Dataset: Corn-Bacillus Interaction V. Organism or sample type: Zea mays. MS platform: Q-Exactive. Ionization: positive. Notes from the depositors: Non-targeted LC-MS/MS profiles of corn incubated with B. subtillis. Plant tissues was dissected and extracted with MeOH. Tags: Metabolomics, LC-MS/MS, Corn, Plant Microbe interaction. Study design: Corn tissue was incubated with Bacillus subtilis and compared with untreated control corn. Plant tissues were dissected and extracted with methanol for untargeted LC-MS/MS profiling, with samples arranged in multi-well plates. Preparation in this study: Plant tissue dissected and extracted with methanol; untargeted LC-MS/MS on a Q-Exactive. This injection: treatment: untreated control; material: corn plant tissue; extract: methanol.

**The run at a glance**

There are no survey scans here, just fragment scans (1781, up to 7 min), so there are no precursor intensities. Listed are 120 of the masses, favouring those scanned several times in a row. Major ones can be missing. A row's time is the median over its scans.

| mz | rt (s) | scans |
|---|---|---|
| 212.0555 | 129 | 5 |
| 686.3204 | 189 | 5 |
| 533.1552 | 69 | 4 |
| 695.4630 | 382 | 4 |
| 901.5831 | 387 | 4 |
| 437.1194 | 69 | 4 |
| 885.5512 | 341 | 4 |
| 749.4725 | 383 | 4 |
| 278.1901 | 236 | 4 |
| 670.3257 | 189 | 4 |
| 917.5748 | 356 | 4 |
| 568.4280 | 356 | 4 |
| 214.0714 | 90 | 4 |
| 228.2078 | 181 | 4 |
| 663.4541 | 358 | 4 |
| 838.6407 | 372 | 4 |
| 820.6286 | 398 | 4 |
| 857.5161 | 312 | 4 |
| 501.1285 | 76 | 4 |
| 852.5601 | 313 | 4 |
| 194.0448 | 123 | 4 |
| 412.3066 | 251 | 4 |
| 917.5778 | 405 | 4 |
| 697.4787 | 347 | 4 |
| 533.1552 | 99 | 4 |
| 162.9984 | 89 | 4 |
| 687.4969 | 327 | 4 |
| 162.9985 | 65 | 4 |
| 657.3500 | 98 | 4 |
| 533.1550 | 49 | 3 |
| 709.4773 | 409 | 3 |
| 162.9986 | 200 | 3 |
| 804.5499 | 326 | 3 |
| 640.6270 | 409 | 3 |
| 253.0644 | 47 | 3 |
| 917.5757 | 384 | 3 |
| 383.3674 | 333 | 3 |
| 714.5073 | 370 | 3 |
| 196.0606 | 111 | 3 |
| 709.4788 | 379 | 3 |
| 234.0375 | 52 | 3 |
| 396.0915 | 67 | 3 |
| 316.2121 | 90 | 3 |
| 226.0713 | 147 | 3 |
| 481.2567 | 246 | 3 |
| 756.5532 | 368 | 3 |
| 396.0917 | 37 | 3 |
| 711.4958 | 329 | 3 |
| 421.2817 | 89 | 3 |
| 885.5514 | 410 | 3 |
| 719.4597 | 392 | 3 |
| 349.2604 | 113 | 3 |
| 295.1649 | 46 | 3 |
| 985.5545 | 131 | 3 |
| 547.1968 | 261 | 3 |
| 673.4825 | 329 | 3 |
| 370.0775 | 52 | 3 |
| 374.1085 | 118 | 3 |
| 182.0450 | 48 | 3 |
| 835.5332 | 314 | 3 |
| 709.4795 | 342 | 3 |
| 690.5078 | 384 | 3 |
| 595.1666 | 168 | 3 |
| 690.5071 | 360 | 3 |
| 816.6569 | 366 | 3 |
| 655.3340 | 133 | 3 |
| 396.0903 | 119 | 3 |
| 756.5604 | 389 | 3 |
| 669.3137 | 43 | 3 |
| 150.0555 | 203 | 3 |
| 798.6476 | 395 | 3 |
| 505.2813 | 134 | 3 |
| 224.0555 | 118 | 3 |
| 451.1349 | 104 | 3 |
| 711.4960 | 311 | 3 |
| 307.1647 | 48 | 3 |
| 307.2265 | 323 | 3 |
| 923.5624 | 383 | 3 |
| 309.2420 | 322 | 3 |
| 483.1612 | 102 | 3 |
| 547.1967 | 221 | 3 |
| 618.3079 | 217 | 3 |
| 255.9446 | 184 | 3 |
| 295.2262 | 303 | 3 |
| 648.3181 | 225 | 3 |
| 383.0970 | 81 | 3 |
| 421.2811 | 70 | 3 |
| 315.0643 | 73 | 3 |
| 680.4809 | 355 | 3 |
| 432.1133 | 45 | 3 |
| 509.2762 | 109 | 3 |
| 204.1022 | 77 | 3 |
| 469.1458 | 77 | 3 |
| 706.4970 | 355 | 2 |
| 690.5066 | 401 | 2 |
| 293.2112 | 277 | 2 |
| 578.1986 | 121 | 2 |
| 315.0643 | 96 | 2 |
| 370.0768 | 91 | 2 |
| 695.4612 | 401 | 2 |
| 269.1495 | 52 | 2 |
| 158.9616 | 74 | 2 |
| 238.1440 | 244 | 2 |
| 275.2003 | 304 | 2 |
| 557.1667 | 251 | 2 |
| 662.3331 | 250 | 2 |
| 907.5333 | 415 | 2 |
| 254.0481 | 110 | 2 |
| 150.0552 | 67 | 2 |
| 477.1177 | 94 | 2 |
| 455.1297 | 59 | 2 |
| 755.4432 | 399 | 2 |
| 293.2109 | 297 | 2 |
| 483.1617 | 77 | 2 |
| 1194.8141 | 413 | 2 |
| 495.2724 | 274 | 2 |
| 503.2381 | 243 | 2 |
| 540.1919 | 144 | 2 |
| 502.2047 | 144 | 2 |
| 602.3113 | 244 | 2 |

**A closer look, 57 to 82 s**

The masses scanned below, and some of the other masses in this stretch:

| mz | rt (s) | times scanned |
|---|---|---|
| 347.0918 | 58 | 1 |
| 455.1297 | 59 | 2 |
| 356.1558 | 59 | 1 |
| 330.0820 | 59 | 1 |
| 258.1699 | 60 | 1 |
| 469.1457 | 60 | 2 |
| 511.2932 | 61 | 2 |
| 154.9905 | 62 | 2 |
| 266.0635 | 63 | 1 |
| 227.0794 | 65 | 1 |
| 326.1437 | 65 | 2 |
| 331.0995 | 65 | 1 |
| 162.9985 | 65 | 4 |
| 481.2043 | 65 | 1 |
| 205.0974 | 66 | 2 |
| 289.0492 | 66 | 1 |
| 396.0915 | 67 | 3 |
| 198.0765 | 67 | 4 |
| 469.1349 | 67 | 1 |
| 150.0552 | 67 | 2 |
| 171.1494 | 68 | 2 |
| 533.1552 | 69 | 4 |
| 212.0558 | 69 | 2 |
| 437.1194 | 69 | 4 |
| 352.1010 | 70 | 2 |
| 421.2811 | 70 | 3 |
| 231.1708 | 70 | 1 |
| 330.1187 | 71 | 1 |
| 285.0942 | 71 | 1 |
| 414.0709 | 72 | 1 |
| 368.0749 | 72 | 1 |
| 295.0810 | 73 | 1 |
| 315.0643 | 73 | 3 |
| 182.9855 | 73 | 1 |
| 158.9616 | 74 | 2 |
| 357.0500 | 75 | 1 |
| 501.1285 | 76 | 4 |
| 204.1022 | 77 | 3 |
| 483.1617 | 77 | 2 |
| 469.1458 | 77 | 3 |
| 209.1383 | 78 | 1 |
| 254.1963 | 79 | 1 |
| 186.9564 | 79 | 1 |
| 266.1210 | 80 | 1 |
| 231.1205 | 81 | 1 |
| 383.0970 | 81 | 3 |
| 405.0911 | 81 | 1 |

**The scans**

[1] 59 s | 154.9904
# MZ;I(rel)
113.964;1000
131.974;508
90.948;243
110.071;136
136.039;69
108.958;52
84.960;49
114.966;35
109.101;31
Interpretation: Reads as inorganic or metal-containing ion. Confidence 0.80.

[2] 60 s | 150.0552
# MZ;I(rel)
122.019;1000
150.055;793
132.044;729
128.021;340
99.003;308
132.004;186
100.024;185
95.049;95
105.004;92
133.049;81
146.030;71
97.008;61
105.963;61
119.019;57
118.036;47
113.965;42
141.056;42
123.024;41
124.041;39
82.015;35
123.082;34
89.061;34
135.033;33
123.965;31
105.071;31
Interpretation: Ion formula probably C8H8NO2+. May be an in-source fragment.

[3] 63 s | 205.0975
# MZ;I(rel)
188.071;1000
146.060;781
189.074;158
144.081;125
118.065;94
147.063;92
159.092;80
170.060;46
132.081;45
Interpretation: [M+H]+, C11H12N2O2, NC(Cc1c[nH]c2ccccc12)C(=O)O, Tryptophan [level 2] The spectrum does not separate it from O=C(O)CNCc1c[nH]c2ccccc12. (Organoheterocyclic compounds > Indoles and derivatives).
Annotated peaks: 118.065 C8H8N+ (C3H5NO2 lost); 132.081 C9H10N+ (C2H3NO2 lost); 144.081 C10H10N+ (CH3NO2 lost); 146.060 C9H8NO+ (C2H5NO lost); 159.092 C10H11N2+ (CH2O2 lost); 170.060 C11H8NO+ (H2O + NH3 lost); 188.071 C11H10NO2+ (NH3 lost)

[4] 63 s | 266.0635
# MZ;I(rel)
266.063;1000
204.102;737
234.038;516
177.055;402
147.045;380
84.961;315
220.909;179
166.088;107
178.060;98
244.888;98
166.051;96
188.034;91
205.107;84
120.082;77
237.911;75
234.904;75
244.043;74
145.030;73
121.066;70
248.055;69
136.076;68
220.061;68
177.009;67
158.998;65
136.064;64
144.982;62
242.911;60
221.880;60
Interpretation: Losses from the precursor: CH4O to 234.038. By mass alone: 136.076 C8H10NO+.

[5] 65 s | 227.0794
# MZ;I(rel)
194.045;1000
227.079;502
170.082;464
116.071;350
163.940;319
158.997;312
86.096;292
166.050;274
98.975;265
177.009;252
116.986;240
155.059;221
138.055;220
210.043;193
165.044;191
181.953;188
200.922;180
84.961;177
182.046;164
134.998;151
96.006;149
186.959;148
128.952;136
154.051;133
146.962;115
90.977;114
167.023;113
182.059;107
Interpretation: Elutes with scan 3, and together they fit one molecule, C11H12N2O2, as [M+H]+ there and [M+Na]+ here. So this ion is probably C11H12N2NaO2+.

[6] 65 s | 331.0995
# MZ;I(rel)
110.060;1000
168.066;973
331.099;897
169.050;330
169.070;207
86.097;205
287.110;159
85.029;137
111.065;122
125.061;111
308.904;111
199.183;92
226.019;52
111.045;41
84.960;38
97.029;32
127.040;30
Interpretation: Losses from the precursor: CO2 to 287.110. By mass alone: 86.097 C5H12N+, 85.029 C4H5O2+. Often a marker: 86.097 (leucine or isoleucine immonium); isomers are possible.

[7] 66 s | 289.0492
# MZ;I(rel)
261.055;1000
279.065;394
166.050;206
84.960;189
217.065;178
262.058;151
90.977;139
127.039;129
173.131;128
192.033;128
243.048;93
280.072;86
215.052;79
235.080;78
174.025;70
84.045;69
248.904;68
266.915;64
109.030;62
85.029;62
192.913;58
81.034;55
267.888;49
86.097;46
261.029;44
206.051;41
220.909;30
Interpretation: Reads as iron adduct ion (FeC12H18O3Na+). This scan alone may not settle the call. Confidence 0.63.

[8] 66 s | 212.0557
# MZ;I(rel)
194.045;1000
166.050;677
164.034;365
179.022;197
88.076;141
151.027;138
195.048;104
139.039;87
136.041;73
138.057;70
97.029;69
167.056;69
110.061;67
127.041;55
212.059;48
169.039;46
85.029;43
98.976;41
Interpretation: [M+H]+ of C9H9NO5, probably DIMBOA, COc1ccc2c(c1)OC(O)C(=O)N2O. Confidence 0.78. Likely class: Benzoxazines.
Ranked candidates for C9H9NO5 [M+H]+: DIMBOA, COc1ccc2c(c1)OC(O)C(=O)N2O (78%); something else (22%)
Annotated peaks: 85.029 C4H5O2+; 97.029 C5H5O2+; 139.039 C7H7O3+ (C2H3NO2 lost); 151.027 C7H5NO3+•; 164.034 C8H6NO3+ (CH4O2 lost); 166.050 C8H8NO3+ (CH2O2 lost); 179.022 C8H5NO4+•; 194.045 C9H8NO4+ (H2O lost)

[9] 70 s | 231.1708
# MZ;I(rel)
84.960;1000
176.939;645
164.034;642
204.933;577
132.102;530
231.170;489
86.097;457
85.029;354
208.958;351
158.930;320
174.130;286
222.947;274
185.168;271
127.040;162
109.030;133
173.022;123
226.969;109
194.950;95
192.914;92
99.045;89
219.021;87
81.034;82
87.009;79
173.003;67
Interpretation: Likely formula C11H22N2O3 ([M+H]+, ion C11H23N2O3+). Some main peaks are unassigned, so the spectrum may be mixed.

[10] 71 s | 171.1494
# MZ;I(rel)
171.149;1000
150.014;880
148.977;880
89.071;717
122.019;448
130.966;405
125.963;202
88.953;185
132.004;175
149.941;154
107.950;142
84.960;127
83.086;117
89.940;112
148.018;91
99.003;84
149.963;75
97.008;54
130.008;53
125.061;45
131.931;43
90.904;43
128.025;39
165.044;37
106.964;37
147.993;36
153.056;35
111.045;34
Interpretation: Ion formula probably C9H19N2O+. This scan alone may not settle the call. Some main peaks are unassigned, so the spectrum may be mixed.

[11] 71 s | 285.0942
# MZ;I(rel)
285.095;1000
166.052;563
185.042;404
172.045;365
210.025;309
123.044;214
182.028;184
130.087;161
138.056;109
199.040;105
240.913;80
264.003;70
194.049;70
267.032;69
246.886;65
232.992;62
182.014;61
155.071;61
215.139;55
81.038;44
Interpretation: The ion is C11H18NaO7+. This scan alone may not settle the call. Some main peaks are unassigned, so the spectrum may be mixed.

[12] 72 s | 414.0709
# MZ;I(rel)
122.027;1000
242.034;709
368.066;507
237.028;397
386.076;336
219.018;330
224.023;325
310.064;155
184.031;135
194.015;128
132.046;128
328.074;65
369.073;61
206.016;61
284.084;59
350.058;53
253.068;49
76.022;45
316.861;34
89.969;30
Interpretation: Losses from the precursor: CO to 386.076, CH2O2 to 368.066.

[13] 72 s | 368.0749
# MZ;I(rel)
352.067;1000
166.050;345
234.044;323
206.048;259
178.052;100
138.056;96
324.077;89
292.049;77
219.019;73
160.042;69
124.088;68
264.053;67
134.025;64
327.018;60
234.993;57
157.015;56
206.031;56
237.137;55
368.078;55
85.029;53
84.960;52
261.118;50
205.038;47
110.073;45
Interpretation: The ion is C14H19KNO8+. Another ion of the same compound would help confirm this. Some main peaks are unassigned, so the spectrum may be mixed.

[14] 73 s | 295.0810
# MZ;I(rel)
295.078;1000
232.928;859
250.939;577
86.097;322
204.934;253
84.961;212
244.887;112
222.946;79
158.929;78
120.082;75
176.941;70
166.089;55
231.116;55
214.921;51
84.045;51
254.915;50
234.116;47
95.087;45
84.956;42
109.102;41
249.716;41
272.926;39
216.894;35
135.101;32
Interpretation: Reads as inorganic or metal-containing ion. Confidence 0.80.

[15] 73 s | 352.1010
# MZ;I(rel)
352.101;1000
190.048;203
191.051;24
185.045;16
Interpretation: Likely formula C14H19NO8 ([M+Na]+, ion C14H19NNaO8+). Confidence 0.71.
Ranked candidates for C14H19NO8 [M+Na]+: Lithospermoside, N#CC=C1C=CC(O)C(O)C1OC1OC(CO)C(O)C(O)C1O (10%); something else (90%)
Annotated peaks: 185.045 C8H9O5+; 190.048 C8H9NNaO3+; 352.101 C14H19NNaO8+ precursor

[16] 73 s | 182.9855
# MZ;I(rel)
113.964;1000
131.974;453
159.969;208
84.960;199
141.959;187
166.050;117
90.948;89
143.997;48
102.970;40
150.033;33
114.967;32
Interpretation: Reads as inorganic or metal-containing ion. Confidence 0.80.

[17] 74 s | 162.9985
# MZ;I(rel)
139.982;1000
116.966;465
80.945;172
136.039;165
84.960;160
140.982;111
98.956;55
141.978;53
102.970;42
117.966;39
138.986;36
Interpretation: Reads as inorganic or metal-containing ion. Confidence 0.80.

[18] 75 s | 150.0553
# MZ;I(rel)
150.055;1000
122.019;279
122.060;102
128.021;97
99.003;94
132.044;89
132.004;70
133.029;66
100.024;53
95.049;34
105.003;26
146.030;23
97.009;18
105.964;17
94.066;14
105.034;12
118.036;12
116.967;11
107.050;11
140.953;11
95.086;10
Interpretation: Likely formula C8H7NO2 ([M+H]+, ion C8H8NO2+).

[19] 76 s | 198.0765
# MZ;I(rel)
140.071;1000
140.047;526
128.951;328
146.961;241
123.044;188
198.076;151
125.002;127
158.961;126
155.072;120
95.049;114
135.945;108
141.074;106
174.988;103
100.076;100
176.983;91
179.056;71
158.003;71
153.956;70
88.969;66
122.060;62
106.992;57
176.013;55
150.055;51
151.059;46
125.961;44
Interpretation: Likely formula C9H11NO4 ([M+H]+, ion C9H12NO4+). This scan alone may not settle the call. Confidence 0.92.
Ranked candidates for C9H11NO4 [M+H]+: 2-hydroxy-N-(2-hydroxy-4-methoxyphenyl)acetamide, COc1ccc(NC(=O)CO)c(O)c1 (15%); something else (85%)
Annotated peaks: 95.049 C6H7O+; 100.076 C5H10NO+ (C4H2O3 lost); 122.060 C7H8NO+ (C2H4O3 lost); 123.044 C7H7O2+ (C2H5NO2 lost); 140.047 C7H8O3+•; 140.071 C7H10NO2+ (C2H2O2 lost); 150.055 C8H8NO2+ (CH4O2 lost); 198.076 C9H12NO4+ precursor

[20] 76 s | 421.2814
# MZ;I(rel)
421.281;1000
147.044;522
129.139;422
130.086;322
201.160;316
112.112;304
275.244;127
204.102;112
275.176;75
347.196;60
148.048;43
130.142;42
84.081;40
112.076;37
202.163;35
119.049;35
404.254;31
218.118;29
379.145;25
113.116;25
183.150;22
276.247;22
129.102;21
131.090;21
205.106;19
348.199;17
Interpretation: Likely formula C22H36N4O4 ([M+H]+, ion C22H37N4O4+). Confidence 0.89.
Annotated peaks: 84.081 C5H10N+; 112.076 C6H10NO+; 112.112 C7H14N+; 119.049 C8H7O+; 129.102 C6H13N2O+; 129.139 C7H17N2+; 130.086 C6H12NO2+; 147.044 C9H7O2+; 183.150 C10H19N2O+; 201.160 C10H21N2O2+; 204.102 C12H14NO2+; 218.118 C13H16NO2+; 275.176 C16H23N2O2+; 275.244 C13H31N4O2+; 347.196 C19H27N2O4+ (C3H10N2 lost); 404.254 C22H34N3O4+ (NH3 lost); 421.281 C22H37N4O4+ precursor

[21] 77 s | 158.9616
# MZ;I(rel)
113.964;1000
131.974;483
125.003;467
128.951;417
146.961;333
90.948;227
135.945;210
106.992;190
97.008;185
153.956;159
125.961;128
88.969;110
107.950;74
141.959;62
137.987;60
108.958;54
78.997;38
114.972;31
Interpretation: Reads as salt cluster ion. Confidence 0.80.

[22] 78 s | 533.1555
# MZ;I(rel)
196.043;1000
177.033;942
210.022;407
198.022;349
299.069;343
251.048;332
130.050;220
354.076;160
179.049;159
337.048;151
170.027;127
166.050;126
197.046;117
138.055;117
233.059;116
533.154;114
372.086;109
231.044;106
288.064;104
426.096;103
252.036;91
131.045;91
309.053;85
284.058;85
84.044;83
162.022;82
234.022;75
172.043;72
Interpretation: Likely formula C20H28N4O11S ([M+H]+, ion C20H29N4O11S+). Confidence 0.81. Likely class: Carboxylic acids and derivatives.
Annotated peaks: 84.044 C4H6NO+; 130.050 C5H8NO3+; 131.045 C4H7N2O3+; 138.055 C7H8NO2+; 162.022 C5H8NO3S+; 166.050 C8H8NO3+; 170.027 C7H8NO2S+; 172.043 C7H10NO2S+; 196.043 C9H10NO2S+; 198.022 C8H8NO3S+; 210.022 C9H8NO3S+; 234.022 C11H8NO3S+; 252.036 C7H10NO9+; 284.058 C12H14NO5S+; 299.069 C12H15N2O5S+; 309.053 C13H13N2O5S+; 337.048 C14H13N2O6S+; 354.076 C14H16N3O6S+; 372.086 C14H18N3O7S+; 426.096 C17H20N3O8S+; 533.154 C20H29N4O11S+ precursor

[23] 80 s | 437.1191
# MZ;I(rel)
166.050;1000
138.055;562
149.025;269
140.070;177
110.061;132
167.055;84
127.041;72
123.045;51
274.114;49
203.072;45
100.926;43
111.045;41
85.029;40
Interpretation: Formula candidates: C19H21N2O10+ 0.58. The first would be C19H20N2O10 as [M+H]+. Assuming C19H21N2O10+: assigned ions: 166.050 C8H8NO3+, 140.070 C7H10NO2+, 138.055 C7H8NO2+, 123.045 C7H7O2+, 111.045 C6H7O2+, 110.061 C6H8NO+, 85.029 C4H5O2+.

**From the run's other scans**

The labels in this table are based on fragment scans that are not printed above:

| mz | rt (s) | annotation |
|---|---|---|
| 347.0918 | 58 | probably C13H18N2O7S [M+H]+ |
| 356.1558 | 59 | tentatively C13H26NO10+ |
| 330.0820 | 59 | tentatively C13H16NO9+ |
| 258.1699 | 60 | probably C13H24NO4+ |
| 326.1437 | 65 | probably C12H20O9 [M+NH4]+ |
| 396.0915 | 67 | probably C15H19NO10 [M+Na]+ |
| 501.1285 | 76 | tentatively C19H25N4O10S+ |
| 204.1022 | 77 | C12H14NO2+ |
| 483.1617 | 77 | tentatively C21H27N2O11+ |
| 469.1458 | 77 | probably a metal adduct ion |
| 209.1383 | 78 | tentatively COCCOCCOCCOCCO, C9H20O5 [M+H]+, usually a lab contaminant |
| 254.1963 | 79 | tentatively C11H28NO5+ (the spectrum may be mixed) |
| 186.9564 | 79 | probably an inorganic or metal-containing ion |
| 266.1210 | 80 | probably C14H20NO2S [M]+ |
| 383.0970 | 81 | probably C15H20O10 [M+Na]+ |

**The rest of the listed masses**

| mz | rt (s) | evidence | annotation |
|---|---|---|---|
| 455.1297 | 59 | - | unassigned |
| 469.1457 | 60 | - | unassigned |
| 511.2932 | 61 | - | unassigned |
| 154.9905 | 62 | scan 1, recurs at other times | probably an inorganic or metal-containing ion (perhaps background, or a peak's tail) |
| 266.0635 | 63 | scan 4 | unassigned |
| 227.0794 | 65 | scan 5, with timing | probably [M+Na]+ of the molecule that gives 205.0974 (putatively Tryptophan or an isomer) |
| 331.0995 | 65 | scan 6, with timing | probably [M+Na]+ of the molecule that gives 326.1437 (C12H20O9) |
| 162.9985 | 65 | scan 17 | probably an inorganic or metal-containing ion |
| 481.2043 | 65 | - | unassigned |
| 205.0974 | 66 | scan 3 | putatively Tryptophan or an isomer, C11H12N2O2 [M+H]+ |
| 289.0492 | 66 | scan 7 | probably an iron adduct ion |
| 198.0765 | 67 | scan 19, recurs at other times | probably C9H11NO4 [M+H]+ (perhaps background, or a peak's tail) |
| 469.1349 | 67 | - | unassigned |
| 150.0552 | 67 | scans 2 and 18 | probably C8H7NO2 [M+H]+ |
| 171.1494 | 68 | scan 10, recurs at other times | tentatively C9H19N2O+ (the spectrum may be mixed) (perhaps background, or a peak's tail) |
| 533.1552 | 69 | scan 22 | probably C20H28N4O11S [M+H]+ |
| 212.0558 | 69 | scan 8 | likely DIMBOA, C9H9NO5 [M+H]+ |
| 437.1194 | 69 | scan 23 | unassigned |
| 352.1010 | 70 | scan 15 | probably C14H19NO8 [M+Na]+ |
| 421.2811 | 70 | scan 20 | probably C22H36N4O4 [M+H]+ |
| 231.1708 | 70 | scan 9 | probably C11H22N2O3 [M+H]+ (the spectrum may be mixed) |
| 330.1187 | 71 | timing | probably [M+H]+ of the molecule that gives 352.1010 (C14H19NO8) |
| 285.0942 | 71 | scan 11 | probably C11H18NaO7+ (the spectrum may be mixed) |
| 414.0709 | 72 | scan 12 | unassigned |
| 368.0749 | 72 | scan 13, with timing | probably [M+K]+ of the molecule that gives 352.1010 (C14H19NO8) |
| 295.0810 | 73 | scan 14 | probably an inorganic or metal-containing ion |
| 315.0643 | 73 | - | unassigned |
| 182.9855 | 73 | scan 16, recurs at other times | probably an inorganic or metal-containing ion (perhaps background, or a peak's tail) |
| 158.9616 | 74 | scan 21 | probably a salt cluster ion |
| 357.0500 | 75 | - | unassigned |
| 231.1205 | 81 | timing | probably [M+Na]+ of the molecule that gives 209.1383 (tentatively COCCOCCOCCOCCO), usually a lab contaminant |
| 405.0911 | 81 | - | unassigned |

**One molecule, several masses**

- At 65 s, 2 masses probably come from one molecule, C12H20O9: 326.1437 [M+NH4]+ and 331.0995 [M+Na]+.
- At 66 s, 2 masses probably come from one molecule, putatively Tryptophan or an isomer (C11H12N2O2): 205.0974 [M+H]+ and 227.0794 [M+Na]+.
- At 70 s, 3 masses probably come from one molecule, C14H19NO8: 352.1010 [M+Na]+, 330.1187 [M+H]+ and 368.0749 [M+K]+.
- At 78 s, 2 masses probably come from one molecule, tentatively COCCOCCOCCOCCO (C9H20O5), usually a lab contaminant: 209.1383 [M+H]+ and 231.1205 [M+Na]+.